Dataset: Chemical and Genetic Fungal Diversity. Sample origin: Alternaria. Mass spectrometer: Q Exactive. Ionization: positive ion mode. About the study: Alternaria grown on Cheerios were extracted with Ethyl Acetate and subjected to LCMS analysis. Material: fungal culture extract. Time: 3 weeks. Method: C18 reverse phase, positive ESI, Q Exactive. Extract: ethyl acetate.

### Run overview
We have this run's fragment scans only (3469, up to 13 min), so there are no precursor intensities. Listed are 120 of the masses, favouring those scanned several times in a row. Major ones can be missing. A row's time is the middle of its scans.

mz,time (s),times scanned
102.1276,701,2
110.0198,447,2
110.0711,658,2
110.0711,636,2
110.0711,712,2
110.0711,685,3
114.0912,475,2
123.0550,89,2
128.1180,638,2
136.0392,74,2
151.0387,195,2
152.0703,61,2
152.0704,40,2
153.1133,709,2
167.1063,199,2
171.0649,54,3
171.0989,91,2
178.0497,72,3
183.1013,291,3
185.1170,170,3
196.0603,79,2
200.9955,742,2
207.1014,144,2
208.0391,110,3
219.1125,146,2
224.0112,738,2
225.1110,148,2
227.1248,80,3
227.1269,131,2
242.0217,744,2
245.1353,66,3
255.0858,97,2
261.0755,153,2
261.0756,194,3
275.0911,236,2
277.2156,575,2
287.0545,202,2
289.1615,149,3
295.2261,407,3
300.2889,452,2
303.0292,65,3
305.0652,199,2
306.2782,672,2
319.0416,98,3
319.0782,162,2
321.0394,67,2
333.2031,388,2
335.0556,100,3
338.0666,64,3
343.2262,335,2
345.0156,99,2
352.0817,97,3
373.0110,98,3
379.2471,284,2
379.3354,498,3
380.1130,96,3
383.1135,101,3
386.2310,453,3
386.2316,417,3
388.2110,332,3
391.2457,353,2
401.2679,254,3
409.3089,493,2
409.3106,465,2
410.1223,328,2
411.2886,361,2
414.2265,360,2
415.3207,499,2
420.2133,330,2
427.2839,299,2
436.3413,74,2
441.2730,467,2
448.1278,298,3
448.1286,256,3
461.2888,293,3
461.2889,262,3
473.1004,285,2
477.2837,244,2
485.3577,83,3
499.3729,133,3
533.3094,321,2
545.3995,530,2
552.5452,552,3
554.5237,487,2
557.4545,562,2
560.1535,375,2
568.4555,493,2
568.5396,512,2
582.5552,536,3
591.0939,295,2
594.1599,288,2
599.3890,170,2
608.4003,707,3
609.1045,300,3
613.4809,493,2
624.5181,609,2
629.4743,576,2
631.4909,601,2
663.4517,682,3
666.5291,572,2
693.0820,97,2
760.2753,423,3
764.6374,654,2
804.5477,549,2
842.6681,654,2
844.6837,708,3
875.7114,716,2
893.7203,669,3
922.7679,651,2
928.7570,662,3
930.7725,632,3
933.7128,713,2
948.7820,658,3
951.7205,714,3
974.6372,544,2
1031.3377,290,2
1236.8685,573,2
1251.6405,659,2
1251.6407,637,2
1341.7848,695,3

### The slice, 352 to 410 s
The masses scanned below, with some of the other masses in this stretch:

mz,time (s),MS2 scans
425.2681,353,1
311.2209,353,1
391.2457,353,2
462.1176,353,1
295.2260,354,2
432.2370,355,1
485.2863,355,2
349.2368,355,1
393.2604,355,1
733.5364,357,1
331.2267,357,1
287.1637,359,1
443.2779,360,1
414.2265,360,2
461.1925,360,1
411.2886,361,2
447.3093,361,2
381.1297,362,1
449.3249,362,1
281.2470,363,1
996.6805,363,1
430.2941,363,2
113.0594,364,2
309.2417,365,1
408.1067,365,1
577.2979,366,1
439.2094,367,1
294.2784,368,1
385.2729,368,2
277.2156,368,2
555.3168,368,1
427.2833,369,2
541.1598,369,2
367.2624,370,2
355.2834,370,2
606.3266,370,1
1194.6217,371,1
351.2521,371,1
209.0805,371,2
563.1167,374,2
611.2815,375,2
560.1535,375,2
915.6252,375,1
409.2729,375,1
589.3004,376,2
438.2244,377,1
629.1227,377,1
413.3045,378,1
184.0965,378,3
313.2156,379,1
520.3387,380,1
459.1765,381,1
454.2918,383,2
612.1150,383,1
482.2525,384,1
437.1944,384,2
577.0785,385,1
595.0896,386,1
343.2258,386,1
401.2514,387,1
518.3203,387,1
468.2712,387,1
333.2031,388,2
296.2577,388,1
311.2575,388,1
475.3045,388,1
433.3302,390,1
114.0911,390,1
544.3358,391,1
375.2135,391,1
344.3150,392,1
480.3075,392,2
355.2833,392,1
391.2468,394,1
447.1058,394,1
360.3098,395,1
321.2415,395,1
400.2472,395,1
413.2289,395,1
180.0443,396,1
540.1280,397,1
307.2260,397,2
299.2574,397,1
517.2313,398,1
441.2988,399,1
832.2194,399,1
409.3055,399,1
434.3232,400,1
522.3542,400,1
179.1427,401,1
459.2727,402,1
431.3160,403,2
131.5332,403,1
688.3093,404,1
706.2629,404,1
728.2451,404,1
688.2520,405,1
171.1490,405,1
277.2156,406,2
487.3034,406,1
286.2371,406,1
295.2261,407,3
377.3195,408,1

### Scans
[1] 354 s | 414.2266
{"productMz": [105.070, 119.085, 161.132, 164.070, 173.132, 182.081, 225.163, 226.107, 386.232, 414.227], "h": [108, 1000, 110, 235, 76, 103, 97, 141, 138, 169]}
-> Ion formula C24H32NO5+; adduct and structure open.
Annotated peaks:
  414.227 C24H32NO5+ (precursor)
  386.232 C23H32NO4+ (CO lost)
  226.107 C11H16NO4+
  225.163 C17H21+
  182.081 C9H12NO3+
  173.132 C13H17+
  164.070 C9H10NO2+
  161.132 C12H17+
  119.085 C9H11+
  105.070 C8H9+

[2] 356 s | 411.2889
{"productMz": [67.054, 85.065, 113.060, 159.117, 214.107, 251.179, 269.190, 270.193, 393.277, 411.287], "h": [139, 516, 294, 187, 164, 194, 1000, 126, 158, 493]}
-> Ion formula C27H39O3+; adduct and structure open.
Annotated peaks:
  411.287 C27H39O3+ (precursor)
  393.277 C27H37O2+ (H2O lost)
  269.190 C19H25O+
  251.179 C19H23+
  159.117 C12H15+
  113.060 C6H9O2+
  85.065 C5H9O+
  67.054 C5H7+

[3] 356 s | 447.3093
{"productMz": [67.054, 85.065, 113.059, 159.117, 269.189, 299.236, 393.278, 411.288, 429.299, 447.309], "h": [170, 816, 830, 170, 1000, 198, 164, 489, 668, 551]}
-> Ion formula C27H43O5+; adduct and structure open. Likely class: Steroids and steroid derivatives.
Annotated peaks:
  447.309 C27H43O5+ (precursor)
  429.299 C27H41O4+ (H2O lost)
  411.288 C27H39O3+ (2 H2O lost)
  393.278 C27H37O2+ (3 H2O lost)
  299.236 C21H31O+
  269.189 C19H25O+
  159.117 C12H15+
  113.059 C6H9O2+
  85.065 C5H9O+
  67.054 C5H7+

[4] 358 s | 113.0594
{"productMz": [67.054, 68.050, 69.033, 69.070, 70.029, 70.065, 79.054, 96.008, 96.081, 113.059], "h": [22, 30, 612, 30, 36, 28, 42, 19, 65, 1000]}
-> Ion formula C6H9O2+; adduct and structure open. Possibly formed in the source.
Annotated peaks:
  113.059 C6H9O2+ (precursor)
  69.070 C5H9+ (CO2 lost)
  69.033 C4H5O+ (C2H4O lost)

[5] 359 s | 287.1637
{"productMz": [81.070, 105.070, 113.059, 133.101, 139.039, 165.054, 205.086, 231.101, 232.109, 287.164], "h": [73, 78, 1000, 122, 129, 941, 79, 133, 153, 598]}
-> Ion formula C18H23O3+; adduct and structure open.
Annotated peaks:
  287.164 C18H23O3+ (precursor)
  232.109 C14H16O3+•
  231.101 C14H15O3+ (C4H8 lost)
  205.086 C12H13O3+ (C6H10 lost)
  165.054 C9H9O3+
  139.039 C7H7O3+
  133.101 C10H13+
  113.059 C6H9O2+
  105.070 C8H9+
  81.070 C6H9+

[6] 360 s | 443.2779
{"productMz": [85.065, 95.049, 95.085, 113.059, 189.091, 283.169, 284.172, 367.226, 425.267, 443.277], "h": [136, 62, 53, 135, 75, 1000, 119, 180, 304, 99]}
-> Ion formula C27H39O5+; adduct and structure open.
Annotated peaks:
  443.277 C27H39O5+ (precursor)
  425.267 C27H37O4+ (H2O lost)
  367.226 C24H31O3+ (C3H8O2 lost)
  283.169 C19H23O2+
  189.091 C12H13O2+
  113.059 C6H9O2+
  95.085 C7H11+
  95.049 C6H7O+
  85.065 C5H9O+

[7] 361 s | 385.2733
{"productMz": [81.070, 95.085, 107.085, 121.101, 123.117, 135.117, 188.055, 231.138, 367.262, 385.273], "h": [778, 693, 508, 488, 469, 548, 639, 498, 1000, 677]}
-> Ion formula C25H37O3+; adduct and structure open.
Annotated peaks:
  385.273 C25H37O3+ (precursor)
  367.262 C25H35O2+ (H2O lost)
  231.138 C15H19O2+
  135.117 C10H15+
  123.117 C9H15+
  121.101 C9H13+
  107.085 C8H11+
  95.085 C7H11+
  81.070 C6H9+

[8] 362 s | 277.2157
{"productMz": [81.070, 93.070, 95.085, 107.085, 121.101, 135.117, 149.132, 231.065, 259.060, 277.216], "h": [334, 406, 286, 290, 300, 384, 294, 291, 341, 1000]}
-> Ion formula C18H29O2+; adduct and structure open. Likely class: Fatty Acyls.
Annotated peaks:
  277.216 C18H29O2+ (precursor)
  149.132 C11H17+
  135.117 C10H15+
  121.101 C9H13+
  107.085 C8H11+
  95.085 C7H11+
  93.070 C7H9+
  81.070 C6H9+

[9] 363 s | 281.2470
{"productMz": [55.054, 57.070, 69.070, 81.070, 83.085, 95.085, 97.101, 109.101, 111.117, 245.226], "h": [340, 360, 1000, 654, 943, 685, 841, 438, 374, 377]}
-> Ion formula C18H33O2+; adduct and structure open. Likely class: Fatty Acyls.
Annotated peaks:
  245.226 C18H29+ (2 H2O lost)
  111.117 C8H15+
  109.101 C8H13+
  97.101 C7H13+
  95.085 C7H11+
  83.085 C6H11+
  81.070 C6H9+
  69.070 C5H9+
  57.070 C4H9+
  55.054 C4H7+

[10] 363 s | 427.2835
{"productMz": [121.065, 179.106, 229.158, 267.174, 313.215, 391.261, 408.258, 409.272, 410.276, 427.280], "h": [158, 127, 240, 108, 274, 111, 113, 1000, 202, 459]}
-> Ion formula C27H39O4+; adduct and structure open.
Annotated peaks:
  427.280 C27H39O4+ (precursor)
  409.272 C27H37O3+ (H2O lost)
  391.261 C27H35O2+ (2 H2O lost)
  313.215 C21H29O2+
  267.174 C19H23O+
  229.158 C16H21O+
  179.106 C11H15O2+
  121.065 C8H9O+

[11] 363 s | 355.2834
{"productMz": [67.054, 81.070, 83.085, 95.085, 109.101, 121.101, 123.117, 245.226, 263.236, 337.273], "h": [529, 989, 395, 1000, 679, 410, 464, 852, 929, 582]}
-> Ion formula C21H39O4+; adduct and structure open.
Annotated peaks:
  337.273 C21H37O3+ (H2O lost)
  263.236 C18H31O+ (C3H8O3 lost)
  245.226 C18H29+
  123.117 C9H15+
  121.101 C9H13+
  109.101 C8H13+
  95.085 C7H11+
  83.085 C6H11+
  81.070 C6H9+
  67.054 C5H7+

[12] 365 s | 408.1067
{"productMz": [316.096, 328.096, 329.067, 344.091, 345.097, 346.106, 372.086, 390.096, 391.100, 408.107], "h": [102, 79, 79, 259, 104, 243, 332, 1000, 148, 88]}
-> C22H18NO7+; most likely C22H17NO7 as [M+H]+. No structure assigned.
Annotated peaks:
  408.107 C22H18NO7+ (precursor)
  390.096 C22H16NO6+ (H2O lost)
  372.086 C22H14NO5+ (2 H2O lost)
  346.106 C21H16NO4+ (CH2O3 lost)
  344.091 C21H14NO4+ (CH2O2 + H2O lost)
  328.096 C21H14NO3+ (CH4O4 lost)
  316.096 C20H14NO3+ (C2H4O4 lost)

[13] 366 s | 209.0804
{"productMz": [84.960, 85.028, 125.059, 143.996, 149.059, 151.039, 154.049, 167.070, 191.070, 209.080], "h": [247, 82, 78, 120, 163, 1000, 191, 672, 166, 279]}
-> C11H13O4+; most likely C11H12O4 as [M+H]+. No structure assigned.
Annotated peaks:
  209.080 C11H13O4+ (precursor)
  191.070 C11H11O3+ (H2O lost)
  167.070 C9H11O3+ (C2H2O lost)
  151.039 C8H7O3+ (C3H6O lost)
  149.059 C9H9O2+ (C2H4O2 lost)
  125.059 C7H9O2+ (C4H4O2 lost)
  85.028 C4H5O2+
Chance of each structure for C11H12O4 [M+H]+:
  8% Cc1cc(O)cc2c1C(=O)CC(C)(O)O2 (in silico)
  7% 1-(2,4-dihydroxy-6-methylphenyl)butane-1,3-dione, CC(=O)CC(=O)c1c(C)cc(O)cc1O
  3% 2,5-dihydroxy-2,8-dimethyl-3H-chromen-4-one, Cc1ccc(O)c2c1OC(C)(O)CC2=O
  3% 2,5-dihydroxy-2,6-dimethyl-3H-chromen-4-one, Cc1ccc2c(c1O)C(=O)CC(C)(O)O2
  79% none of these

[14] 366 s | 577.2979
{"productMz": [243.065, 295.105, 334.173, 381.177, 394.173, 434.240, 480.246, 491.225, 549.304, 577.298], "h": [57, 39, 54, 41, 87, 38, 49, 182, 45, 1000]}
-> C30H42N4NaO6+; most likely C30H42N4O6 as [M+Na]+. No structure assigned. Likely class: Peptidomimetics.
Annotated peaks:
  577.298 C30H42N4NaO6+ (precursor)
  549.304 C29H42N4NaO5+ (CO lost)
  491.225 C25H32N4NaO5+ (C5H10O lost)
  480.246 C25H35N3NaO5+ (C5H7NO lost)
  434.240 C24H33N3NaO3+
  394.173 C20H25N3NaO4+
  334.173 C15H25N3NaO4+
  295.105 C15H16N2NaO3+
Chance of each structure for C30H42N4O6 [M+Na]+:
  12% CC(C)CC1OC(=O)C2CCCN2C(=O)C(C(C)C)NC(=O)C2CCCN2C(=O)C(Cc2ccccc2)NC1=O (in silico)
  5% CCC(C)C1NC(=O)C(Cc2ccccc2)OC(=O)C2CCCN2C(=O)C(C(C)C)NC(=O)C2CCCN2C1=O (in silico)
  83% none of these

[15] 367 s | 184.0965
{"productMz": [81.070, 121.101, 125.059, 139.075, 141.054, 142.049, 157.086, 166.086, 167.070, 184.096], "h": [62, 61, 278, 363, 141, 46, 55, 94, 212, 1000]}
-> C9H14NO3+; most likely C9H13NO3 as [M+H]+. No structure assigned.
Annotated peaks:
  184.096 C9H14NO3+ (precursor)
  167.070 C9H11O3+ (NH3 lost)
  166.086 C9H12NO2+ (H2O lost)
  157.086 C8H13O3+ (HCN lost)
  142.049 C6H8NO3+ (C3H6 lost)
  141.054 C7H9O3+ (C2H5N lost)
  139.075 C8H11O2+ (CH3NO lost)
  125.059 C7H9O2+ (C2H5NO lost)
  81.070 C6H9+
Chance of each structure for C9H13NO3 [M+H]+:
  20% 3-Aipta, CC(=O)C1=C(O)C(C(C)C)NC1=O
  80% none of these

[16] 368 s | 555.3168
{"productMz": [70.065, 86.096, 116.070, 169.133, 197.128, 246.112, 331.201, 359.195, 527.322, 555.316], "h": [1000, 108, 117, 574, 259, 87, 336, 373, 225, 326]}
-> Appears at about the same time as scan 14, and together they fit one molecule, C30H42N4O6, as [M+Na]+ there and [M+H]+ here. The ion is then C30H43N4O6+.
Annotated peaks:
  555.316 C30H43N4O6+ (precursor)
  527.322 C29H43N4O5+ (CO lost)
  359.195 C20H27N2O4+
  331.201 C19H27N2O3+
  246.112 C14H16NO3+
  197.128 C10H17N2O2+
  169.133 C9H17N2O+
  116.070 C5H10NO2+
  86.096 C5H12N+
  70.065 C4H8N+

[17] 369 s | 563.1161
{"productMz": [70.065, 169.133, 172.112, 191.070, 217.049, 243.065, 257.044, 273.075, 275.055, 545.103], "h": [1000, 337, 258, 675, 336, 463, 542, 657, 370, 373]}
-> Formula C22H24BrFN8O4 ([M+H]+), rings plus double bonds: 14. No structure assigned.
Annotated peaks:
  545.103 C22H23BrFN8O3+ (H2O lost)
  275.055 C11H17BrFN2+
  243.065 C14H11O4+
  217.049 C12H9O4+
  191.070 C11H11O3+
  172.112 C12H14N+
  169.133 C9H17N2O+
  70.065 C4H8N+

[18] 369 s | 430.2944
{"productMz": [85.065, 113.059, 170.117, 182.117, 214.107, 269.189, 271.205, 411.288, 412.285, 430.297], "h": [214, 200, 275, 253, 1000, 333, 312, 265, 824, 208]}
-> Level 3: C26H39NO4 | [M+H]+ | CCC(C)c1c(O)c(C(=O)C2C3C(C)CC(C)CC3C=CC2C2(C)OC2C)c(O)n1C or isomer.
Annotated peaks:
  430.297 C26H40NO4+ (precursor)
  412.285 C26H38NO3+ (H2O lost)
  214.107 C10H16NO4+
  182.117 C10H16NO2+
  170.117 C9H16NO2+

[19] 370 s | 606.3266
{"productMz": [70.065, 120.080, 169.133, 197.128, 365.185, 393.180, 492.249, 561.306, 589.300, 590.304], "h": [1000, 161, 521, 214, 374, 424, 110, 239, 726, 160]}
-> C33H44N5O6+; most likely C33H40N4O6 as [M+NH4]+. No structure assigned.
Annotated peaks:
  589.300 C33H41N4O6+ (NH3 lost)
  561.306 C32H41N4O5+ (CH3NO lost)
  492.249 C28H34N3O5+
  393.180 C23H25N2O4+
  365.185 C22H25N2O3+
  197.128 C10H17N2O2+
  169.133 C9H17N2O+
  120.080 C8H10N+
  70.065 C4H8N+
Chance of each structure for C33H40N4O6 [M+NH4]+:
  22% CC(C)C1NC(=O)C2CCCN2C(=O)C(Cc2ccccc2)NC(=O)C(Cc2ccccc2)OC(=O)C2CCCN2C1=O (in silico)
  78% none of these

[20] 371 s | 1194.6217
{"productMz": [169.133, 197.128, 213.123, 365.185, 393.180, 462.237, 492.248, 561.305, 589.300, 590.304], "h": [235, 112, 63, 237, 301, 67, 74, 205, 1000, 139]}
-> Ion formula C66H84N9O12+; adduct and structure open. This ion alone may not settle the call. Much of the strong signal is not assigned to this ion.

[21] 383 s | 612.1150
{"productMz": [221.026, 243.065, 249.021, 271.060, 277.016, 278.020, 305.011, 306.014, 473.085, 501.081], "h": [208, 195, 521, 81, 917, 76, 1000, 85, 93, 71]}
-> Tentative formulas, best first: C29H26NO12S+ 0.43.

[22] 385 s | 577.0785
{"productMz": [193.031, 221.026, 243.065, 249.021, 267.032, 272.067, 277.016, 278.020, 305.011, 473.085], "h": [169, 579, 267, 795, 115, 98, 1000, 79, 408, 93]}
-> Tentative formulas, best first: C21H25N2O13S2+ 0.63; C29H21O11S+ 0.10. The first would be C21H24N2O13S2 as [M+H]+. Under C21H25N2O13S2+: assigned ions: 473.085 C18H21N2O11S+, 267.032 C12H11O5S+, 221.026 C11H9O3S+, 193.031 C10H9O2S+.

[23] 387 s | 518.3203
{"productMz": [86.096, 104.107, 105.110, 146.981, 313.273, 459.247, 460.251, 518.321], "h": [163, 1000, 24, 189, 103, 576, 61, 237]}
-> Lipid LPC 16:0 (C24H50NO7P, [M+Na]+), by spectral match. The spectrum gives chain length, not branching or attachment site. (lysophosphatidylcholine).
Annotated peaks:
  518.321 C24H50NNaO7P+ (precursor)
  459.247 C21H41NaO7P+ (C3H9N lost)
  313.273 C19H37O3+
  146.981 C2H5NaO4P+
  104.107 C5H14NO+
  86.096 C5H12N+

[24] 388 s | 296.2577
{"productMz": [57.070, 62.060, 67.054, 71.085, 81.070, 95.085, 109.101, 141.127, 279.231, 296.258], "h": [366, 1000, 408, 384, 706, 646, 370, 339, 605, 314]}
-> Fragments are those of a N-acylethanolamine. Mass fits NAE 16:2, C18H33NO2, as [M+H]+.
Annotated peaks:
  296.258 C18H34NO2+ (precursor)
  279.231 C18H31O2+ (NH3 lost)
  141.127 C9H17O+
  109.101 C8H13+
  95.085 C7H11+
  81.070 C6H9+
  71.085 C5H11+
  67.054 C5H7+
  62.060 C2H8NO+
  57.070 C4H9+

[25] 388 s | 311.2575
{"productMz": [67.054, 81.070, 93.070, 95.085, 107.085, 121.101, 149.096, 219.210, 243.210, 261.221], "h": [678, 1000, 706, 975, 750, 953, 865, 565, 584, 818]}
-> Ion formula C19H35O3+; adduct and structure open.
Annotated peaks:
  261.221 C18H29O+
  243.210 C18H27+
  219.210 C16H27+ (C3H8O3 lost)
  149.096 C10H13O+
  121.101 C9H13+
  107.085 C8H11+
  95.085 C7H11+
  93.070 C7H9+
  81.070 C6H9+
  67.054 C5H7+

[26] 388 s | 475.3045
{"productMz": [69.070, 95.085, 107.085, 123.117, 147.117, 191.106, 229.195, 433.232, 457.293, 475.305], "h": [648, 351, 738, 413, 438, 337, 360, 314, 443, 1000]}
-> Ion formula C28H43O6+; adduct and structure open.
Annotated peaks:
  475.305 C28H43O6+ (precursor)
  457.293 C28H41O5+ (H2O lost)
  229.195 C17H25+
  191.106 C12H15O2+
  147.117 C11H15+
  123.117 C9H15+
  107.085 C8H11+
  95.085 C7H11+
  69.070 C5H9+

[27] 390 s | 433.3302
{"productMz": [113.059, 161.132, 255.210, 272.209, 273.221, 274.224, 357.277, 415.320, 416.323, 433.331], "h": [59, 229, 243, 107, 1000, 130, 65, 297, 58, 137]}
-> C27H45O4+; most likely C27H44O4 as [M+H]+. No structure assigned.
Annotated peaks:
  433.331 C27H45O4+ (precursor)
  415.320 C27H43O3+ (H2O lost)
  357.277 C24H37O2+ (C3H8O2 lost)
  273.221 C19H29O+
  255.210 C19H27+
  161.132 C12H17+
  113.059 C6H9O2+

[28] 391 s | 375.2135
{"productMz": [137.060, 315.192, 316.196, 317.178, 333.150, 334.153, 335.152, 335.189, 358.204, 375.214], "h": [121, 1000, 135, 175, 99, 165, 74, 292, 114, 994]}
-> C20H32NaO5+; most likely C20H32O5 as [M+Na]+. No structure assigned.
Annotated peaks:
  375.214 C20H32NaO5+ (precursor)
  315.192 C18H28NaO3+ (C2H4O2 lost)
  137.060 C8H9O2+

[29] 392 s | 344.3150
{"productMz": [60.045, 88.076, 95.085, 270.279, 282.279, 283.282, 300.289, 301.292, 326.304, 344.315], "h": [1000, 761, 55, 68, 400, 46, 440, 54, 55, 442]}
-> C20H42NO3+; most likely C20H41NO3 as [M+H]+. No structure assigned.
Annotated peaks:
  344.315 C20H42NO3+ (precursor)
  326.304 C20H40NO2+ (H2O lost)
  300.289 C18H38NO2+ (C2H4O lost)
  282.279 C18H36NO+ (C2H6O2 lost)
  270.279 C17H36NO+ (C3H6O2 lost)
  95.085 C7H11+
  88.076 C4H10NO+
  60.045 C2H6NO+
Chance of each structure for C20H41NO3 [M+H]+:
  39% 4-(hydroxymethyl)-2-methyl-6-tetradecyl-1,3-oxazinan-5-ol, CCCCCCCCCCCCCCC1OC(C)NC(CO)C1O
  61% none of these

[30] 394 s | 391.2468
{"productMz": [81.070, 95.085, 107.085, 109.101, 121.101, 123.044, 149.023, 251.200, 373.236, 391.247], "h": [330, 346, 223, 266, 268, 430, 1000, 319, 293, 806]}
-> Ion formula C23H35O5+; adduct and structure open. Likely class: Prenol lipids.
Annotated peaks:
  391.247 C23H35O5+ (precursor)
  373.236 C23H33O4+ (H2O lost)
  251.200 C16H27O2+
  149.023 C8H5O3+
  123.044 C7H7O2+
  121.101 C9H13+
  109.101 C8H13+
  107.085 C8H11+
  95.085 C7H11+
  81.070 C6H9+

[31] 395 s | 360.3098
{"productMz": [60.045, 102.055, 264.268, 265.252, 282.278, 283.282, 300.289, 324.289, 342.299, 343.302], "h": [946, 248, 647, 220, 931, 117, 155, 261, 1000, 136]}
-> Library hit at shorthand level: Cer 20:0;O3 | C20H41NO4 | [M+H]+. (ceramide).
Annotated peaks:
  342.299 C20H40NO3+ (H2O lost)
  324.289 C20H38NO2+ (2 H2O lost)
  300.289 C18H38NO2+ (C2H4O2 lost)
  282.278 C18H36NO+ (C2H6O3 lost)
  265.252 C18H33O+
  264.268 C18H34N+
  102.055 C4H8NO2+
  60.045 C2H6NO+

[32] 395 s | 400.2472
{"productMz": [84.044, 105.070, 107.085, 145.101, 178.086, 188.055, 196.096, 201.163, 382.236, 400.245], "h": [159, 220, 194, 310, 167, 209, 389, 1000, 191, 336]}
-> Tentative: Altersetin (C24H33NO4, [M+H]+), CC=CC=CC1C=CC2CC(C)CCC2C1(C)C(O)=C1C(=O)C(C(C)O)N=C1O, or a close isomer. Alternative with the same formula: CC=CC=CC1C=CC2CC(C)CCC2C1(C)C(=O)c1c(O)[nH]c(C(C)O)c1O.
Annotated peaks:
  400.245 C24H34NO4+ (precursor)
  382.236 C24H32NO3+ (H2O lost)
  201.163 C15H21+
  196.096 C10H14NO3+
  178.086 C10H12NO2+
  145.101 C11H13+
  107.085 C8H11+
  105.070 C8H9+
  84.044 C4H6NO+

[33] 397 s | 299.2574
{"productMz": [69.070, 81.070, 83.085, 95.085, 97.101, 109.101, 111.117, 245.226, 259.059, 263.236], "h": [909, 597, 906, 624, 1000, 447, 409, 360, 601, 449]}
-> Ion formula C18H35O3+; adduct and structure open.
Annotated peaks:
  263.236 C18H31O+ (2 H2O lost)
  245.226 C18H29+ (3 H2O lost)
  111.117 C8H15+
  109.101 C8H13+
  97.101 C7H13+
  95.085 C7H11+
  83.085 C6H11+
  81.070 C6H9+
  69.070 C5H9+

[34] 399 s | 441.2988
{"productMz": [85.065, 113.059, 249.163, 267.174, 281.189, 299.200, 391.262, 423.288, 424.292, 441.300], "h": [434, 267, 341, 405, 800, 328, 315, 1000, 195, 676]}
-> Ion formula C28H41O4+; adduct and structure open.
Annotated peaks:
  441.300 C28H41O4+ (precursor)
  423.288 C28H39O3+ (H2O lost)
  391.262 C27H35O2+
  299.200 C20H27O2+
  281.189 C20H25O+
  267.174 C19H23O+
  249.163 C19H21+
  113.059 C6H9O2+
  85.065 C5H9O+

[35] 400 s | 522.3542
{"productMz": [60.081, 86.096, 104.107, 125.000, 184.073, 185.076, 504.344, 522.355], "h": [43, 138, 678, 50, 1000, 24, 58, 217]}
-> [M+H]+ of LPC 18:1, C26H52NO7P (rule-based lipid annotation). Double-bond position and branching are not determined.
Annotated peaks:
  522.355 C26H53NO7P+ (precursor)
  504.344 C26H51NO6P+ (H2O lost)
  184.073 C5H15NO4P+
  125.000 C2H6O4P+
  104.107 C5H14NO+
  86.096 C5H12N+
  60.081 C3H10N+

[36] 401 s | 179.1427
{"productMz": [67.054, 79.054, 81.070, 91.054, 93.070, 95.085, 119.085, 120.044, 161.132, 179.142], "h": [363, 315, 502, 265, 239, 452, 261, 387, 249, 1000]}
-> Ion formula C12H19O+; adduct and structure open.
Annotated peaks:
  179.142 C12H19O+ (precursor)
  161.132 C12H17+ (H2O lost)
  119.085 C9H11+ (C3H8O lost)
  95.085 C7H11+ (C5H8O lost)
  93.070 C7H9+ (C5H10O lost)
  91.054 C7H7+ (C5H12O lost)
  81.070 C6H9+ (C6H10O lost)
  79.054 C6H7+
  67.054 C5H7+

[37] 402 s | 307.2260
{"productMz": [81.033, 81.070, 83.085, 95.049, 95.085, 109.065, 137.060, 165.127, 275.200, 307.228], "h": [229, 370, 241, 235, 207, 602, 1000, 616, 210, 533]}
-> Ion formula C19H31O3+; adduct and structure open.
Annotated peaks:
  307.228 C19H31O3+ (precursor)
  275.200 C18H27O2+ (CH4O lost)
  165.127 C11H17O+
  137.060 C8H9O2+
  109.065 C7H9O+
  95.085 C7H11+
  95.049 C6H7O+
  83.085 C6H11+
  81.070 C6H9+
  81.033 C5H5O+

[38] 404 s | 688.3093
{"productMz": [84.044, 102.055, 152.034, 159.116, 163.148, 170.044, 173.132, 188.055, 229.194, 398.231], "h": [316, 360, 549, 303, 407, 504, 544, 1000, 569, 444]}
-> Low-mass fragments fit 173.132 C13H17+, 170.044 C7H8NO4+, 163.148 C12H19+, 159.116 C12H15+, 102.055 C4H8NO2+, 84.044 C4H6NO+. Commonly read as 84.044 (glutamate or glutamine fragment), though other structures fit. Tentative formulas, best first: C31H50N3O12S+ 0.36; C39H46NO10+ 0.20; C32H51NO13P+ 0.11.

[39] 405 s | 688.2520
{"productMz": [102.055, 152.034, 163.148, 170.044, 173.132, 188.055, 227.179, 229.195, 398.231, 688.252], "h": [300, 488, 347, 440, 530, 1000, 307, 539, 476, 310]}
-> Tentative formulas, best first: C41H38NO9+ 0.63; C33H42N3O11S+ 0.34. The first would be C41H37NO9 as [M+H]+. Under C41H38NO9+: fragment formulas: 229.195 C17H25+, 227.179 C17H23+, 188.055 C7H10NO5+, 173.132 C13H17+, 170.044 C7H8NO4+, 163.148 C12H19+, 152.034 C7H6NO3+, 102.055 C4H8NO2+.

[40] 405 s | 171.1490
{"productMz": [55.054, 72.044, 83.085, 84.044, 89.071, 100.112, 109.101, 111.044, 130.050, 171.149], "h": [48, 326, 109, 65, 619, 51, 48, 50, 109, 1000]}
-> C9H19N2O+; most likely C9H18N2O as [M+H]+. No structure assigned.
Annotated peaks:
  171.149 C9H19N2O+ (precursor)
  109.101 C8H13+ (CH6N2O lost)
  100.112 C6H14N+ (C3H5NO lost)
  89.071 C3H9N2O+ (C6H10 lost)
  84.044 C4H6NO+ (C5H13N lost)
  83.085 C6H11+ (C3H8N2O lost)
  72.044 C3H6NO+ (C6H13N lost)
  55.054 C4H7+
Chance of each structure for C9H18N2O [M+H]+:
  14% 3-Cyclohexyl-1,1-dimethylurea, CN(C)C(=O)NC1CCCCC1
  86% none of these

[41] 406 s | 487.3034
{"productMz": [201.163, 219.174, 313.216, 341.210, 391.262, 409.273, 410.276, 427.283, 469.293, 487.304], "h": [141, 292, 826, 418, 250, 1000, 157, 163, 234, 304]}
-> Ion formula C29H43O6+; adduct and structure open.
Annotated peaks:
  487.304 C29H43O6+ (precursor)
  469.293 C29H41O5+ (H2O lost)
  427.283 C27H39O4+ (C2H4O2 lost)
  409.273 C27H37O3+ (C2H6O3 lost)
  391.262 C27H35O2+
  341.210 C22H29O3+
  313.216 C21H29O2+
  219.174 C15H23O+
  201.163 C15H21+

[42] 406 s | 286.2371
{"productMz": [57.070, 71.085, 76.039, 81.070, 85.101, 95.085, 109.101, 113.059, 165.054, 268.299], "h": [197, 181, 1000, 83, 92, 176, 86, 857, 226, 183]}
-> C16H31NO3, [M+H]+: Gly-C14:0 or an isomer (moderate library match). CCCCCCCCCCCCCC(=O)NCC(=O)O The spectrum does not place double bonds or branches. Belongs to Organic acids and derivatives / Carboxylic acids and derivatives.
Annotated peaks:
  109.101 C8H13+
  95.085 C7H11+
  85.101 C6H13+
  81.070 C6H9+
  76.039 C2H6NO2+
  71.085 C5H11+
  57.070 C4H9+

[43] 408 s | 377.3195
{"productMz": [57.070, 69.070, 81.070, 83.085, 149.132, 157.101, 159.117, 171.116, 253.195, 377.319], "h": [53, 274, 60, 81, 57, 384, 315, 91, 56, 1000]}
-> Ion formula C28H41+; adduct and structure open.
Annotated peaks:
  377.319 C28H41+ (precursor)
  253.195 C19H25+
  171.116 C13H15+
  159.117 C12H15+
  157.101 C12H13+
  149.132 C11H17+
  83.085 C6H11+
  81.070 C6H9+
  69.070 C5H9+
  57.070 C4H9+
Chance of each structure for C28H44O2 [M+H-2H2O]+:
  6% CC1=C(C=CC2=CCCC3(C)C2CCC3C(C)C=CC(C)C(C)C)CC(O)CC1O
  5% CC(C)C(C)C=CC(C)C1CCC2C3=C(CCC21C)C1(C)CCC(O)CC1(O)C=C3 (in silico)
  89% none of these

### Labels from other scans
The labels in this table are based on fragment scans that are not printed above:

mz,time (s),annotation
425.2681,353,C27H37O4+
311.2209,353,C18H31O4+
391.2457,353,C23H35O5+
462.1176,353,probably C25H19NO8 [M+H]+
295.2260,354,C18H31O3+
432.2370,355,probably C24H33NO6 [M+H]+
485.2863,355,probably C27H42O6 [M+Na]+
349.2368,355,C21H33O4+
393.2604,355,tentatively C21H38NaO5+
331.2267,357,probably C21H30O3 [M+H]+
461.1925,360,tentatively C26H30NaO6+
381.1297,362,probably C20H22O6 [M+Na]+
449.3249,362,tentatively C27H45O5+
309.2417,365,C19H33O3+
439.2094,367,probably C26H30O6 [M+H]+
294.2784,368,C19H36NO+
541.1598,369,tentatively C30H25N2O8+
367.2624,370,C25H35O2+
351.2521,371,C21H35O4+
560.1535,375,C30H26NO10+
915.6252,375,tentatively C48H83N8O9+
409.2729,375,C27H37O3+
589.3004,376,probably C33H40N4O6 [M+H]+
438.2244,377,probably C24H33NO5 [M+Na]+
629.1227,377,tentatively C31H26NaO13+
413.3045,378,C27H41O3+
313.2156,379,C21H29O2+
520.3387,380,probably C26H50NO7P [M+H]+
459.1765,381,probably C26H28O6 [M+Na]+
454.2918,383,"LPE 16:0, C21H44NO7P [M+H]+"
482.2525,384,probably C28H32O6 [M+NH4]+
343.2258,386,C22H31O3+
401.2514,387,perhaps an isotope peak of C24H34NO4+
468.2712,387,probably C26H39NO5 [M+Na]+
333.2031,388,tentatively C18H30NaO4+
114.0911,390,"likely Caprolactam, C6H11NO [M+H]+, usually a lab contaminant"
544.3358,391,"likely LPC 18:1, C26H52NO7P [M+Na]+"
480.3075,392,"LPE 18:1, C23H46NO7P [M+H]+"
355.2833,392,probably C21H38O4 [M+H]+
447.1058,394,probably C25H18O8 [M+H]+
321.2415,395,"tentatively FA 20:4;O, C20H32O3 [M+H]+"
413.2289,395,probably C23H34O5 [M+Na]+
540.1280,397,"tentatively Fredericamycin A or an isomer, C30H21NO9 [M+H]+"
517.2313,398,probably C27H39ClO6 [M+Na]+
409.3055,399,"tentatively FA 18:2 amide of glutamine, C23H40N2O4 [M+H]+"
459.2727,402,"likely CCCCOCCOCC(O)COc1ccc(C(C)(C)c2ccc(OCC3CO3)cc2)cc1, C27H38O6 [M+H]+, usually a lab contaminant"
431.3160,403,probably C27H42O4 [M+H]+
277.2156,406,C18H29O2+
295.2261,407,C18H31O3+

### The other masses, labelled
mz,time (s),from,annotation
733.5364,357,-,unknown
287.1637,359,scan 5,C18H23O3+
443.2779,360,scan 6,C27H39O5+
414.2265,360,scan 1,C24H32NO5+
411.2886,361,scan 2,C27H39O3+
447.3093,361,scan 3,C27H43O5+
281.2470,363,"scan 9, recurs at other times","C18H33O2+ (perhaps background, or a peak's tail)"
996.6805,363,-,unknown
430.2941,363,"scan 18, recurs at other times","tentatively CCC(C)c1c(O)c(C(=O)C2C3C(C)CC(C)CC3C=CC2C2(C)OC2C)c(O)n1C or an isomer, C26H39NO4 [M+H]+ (perhaps background, or a peak's tail)"
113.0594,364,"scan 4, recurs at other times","C6H9O2+ (perhaps background, or a peak's tail)"
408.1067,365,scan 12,probably C22H17NO7 [M+H]+
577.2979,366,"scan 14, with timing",probably [M+Na]+ of the molecule that gives 555.3168 (C30H42N4O6)
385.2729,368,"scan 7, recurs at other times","C25H37O3+ (perhaps background, or a peak's tail)"
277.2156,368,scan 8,C18H29O2+
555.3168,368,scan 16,probably C30H42N4O6 [M+H]+
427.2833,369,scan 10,C27H39O4+
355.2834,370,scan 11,C21H39O4+
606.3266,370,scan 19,probably C33H40N4O6 [M+NH4]+
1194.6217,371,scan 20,probably C66H84N9O12+ (the spectrum may be mixed)
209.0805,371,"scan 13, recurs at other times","probably C11H12O4 [M+H]+ (perhaps background, or a peak's tail)"
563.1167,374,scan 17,probably C22H24BrFN8O4 [M+H]+
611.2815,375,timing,probably [M+Na]+ of the molecule that gives 606.3266 (C33H40N4O6)
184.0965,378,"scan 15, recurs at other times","probably C9H13NO3 [M+H]+ (perhaps background, or a peak's tail)"
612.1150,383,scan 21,unknown
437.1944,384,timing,probably [M+H]+ of the molecule that gives 459.1765 (C26H28O6)
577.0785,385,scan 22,unknown
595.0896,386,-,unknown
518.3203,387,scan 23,"putatively LPC 16:0, C24H50NO7P [M+Na]+"
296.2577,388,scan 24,"NAE 16:2, C18H33NO2 [M+H]+"
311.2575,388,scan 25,C19H35O3+
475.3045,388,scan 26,C28H43O6+
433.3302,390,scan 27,probably C27H44O4 [M+H]+
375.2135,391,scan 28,probably C20H32O5 [M+Na]+
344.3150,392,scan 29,probably C20H41NO3 [M+H]+
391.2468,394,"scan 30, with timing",probably [M+H]+ of the molecule that gives 413.2289 (C23H34O5)
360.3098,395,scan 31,"putatively Cer 20:0;O3, C20H41NO4 [M+H]+"
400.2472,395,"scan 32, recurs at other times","tentatively Altersetin or an isomer, C24H33NO4 [M+H]+ (perhaps background, or a peak's tail)"
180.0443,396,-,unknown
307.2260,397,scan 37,C19H31O3+
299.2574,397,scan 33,C18H35O3+
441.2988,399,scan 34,C28H41O4+
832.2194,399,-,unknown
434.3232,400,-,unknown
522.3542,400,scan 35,"LPC 18:1, C26H52NO7P [M+H]+"
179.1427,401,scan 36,C12H19O+
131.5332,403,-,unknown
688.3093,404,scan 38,unknown
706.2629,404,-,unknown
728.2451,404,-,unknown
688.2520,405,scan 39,unknown
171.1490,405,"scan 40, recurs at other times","probably C9H18N2O [M+H]+ (perhaps background, or a peak's tail)"
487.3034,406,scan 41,C29H43O6+
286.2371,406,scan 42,"tentatively Gly-C14:0 or an isomer, C16H31NO3 [M+H]+"
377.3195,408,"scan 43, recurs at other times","C28H41+ (perhaps background, or a peak's tail)"

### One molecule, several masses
- At 368 s, 2 masses probably come from one molecule, C30H42N4O6: 555.3168 [M+H]+ and 577.2979 [M+Na]+.
- At 370 s, 2 masses probably come from one molecule, C33H40N4O6: 606.3266 [M+NH4]+ and 611.2815 [M+Na]+.
- At 381 s, 2 masses probably come from one molecule, C26H28O6: 459.1765 [M+Na]+ and 437.1944 [M+H]+.
- At 395 s, 2 masses probably come from one molecule, C23H34O5: 413.2289 [M+Na]+ and 391.2468 [M+H]+.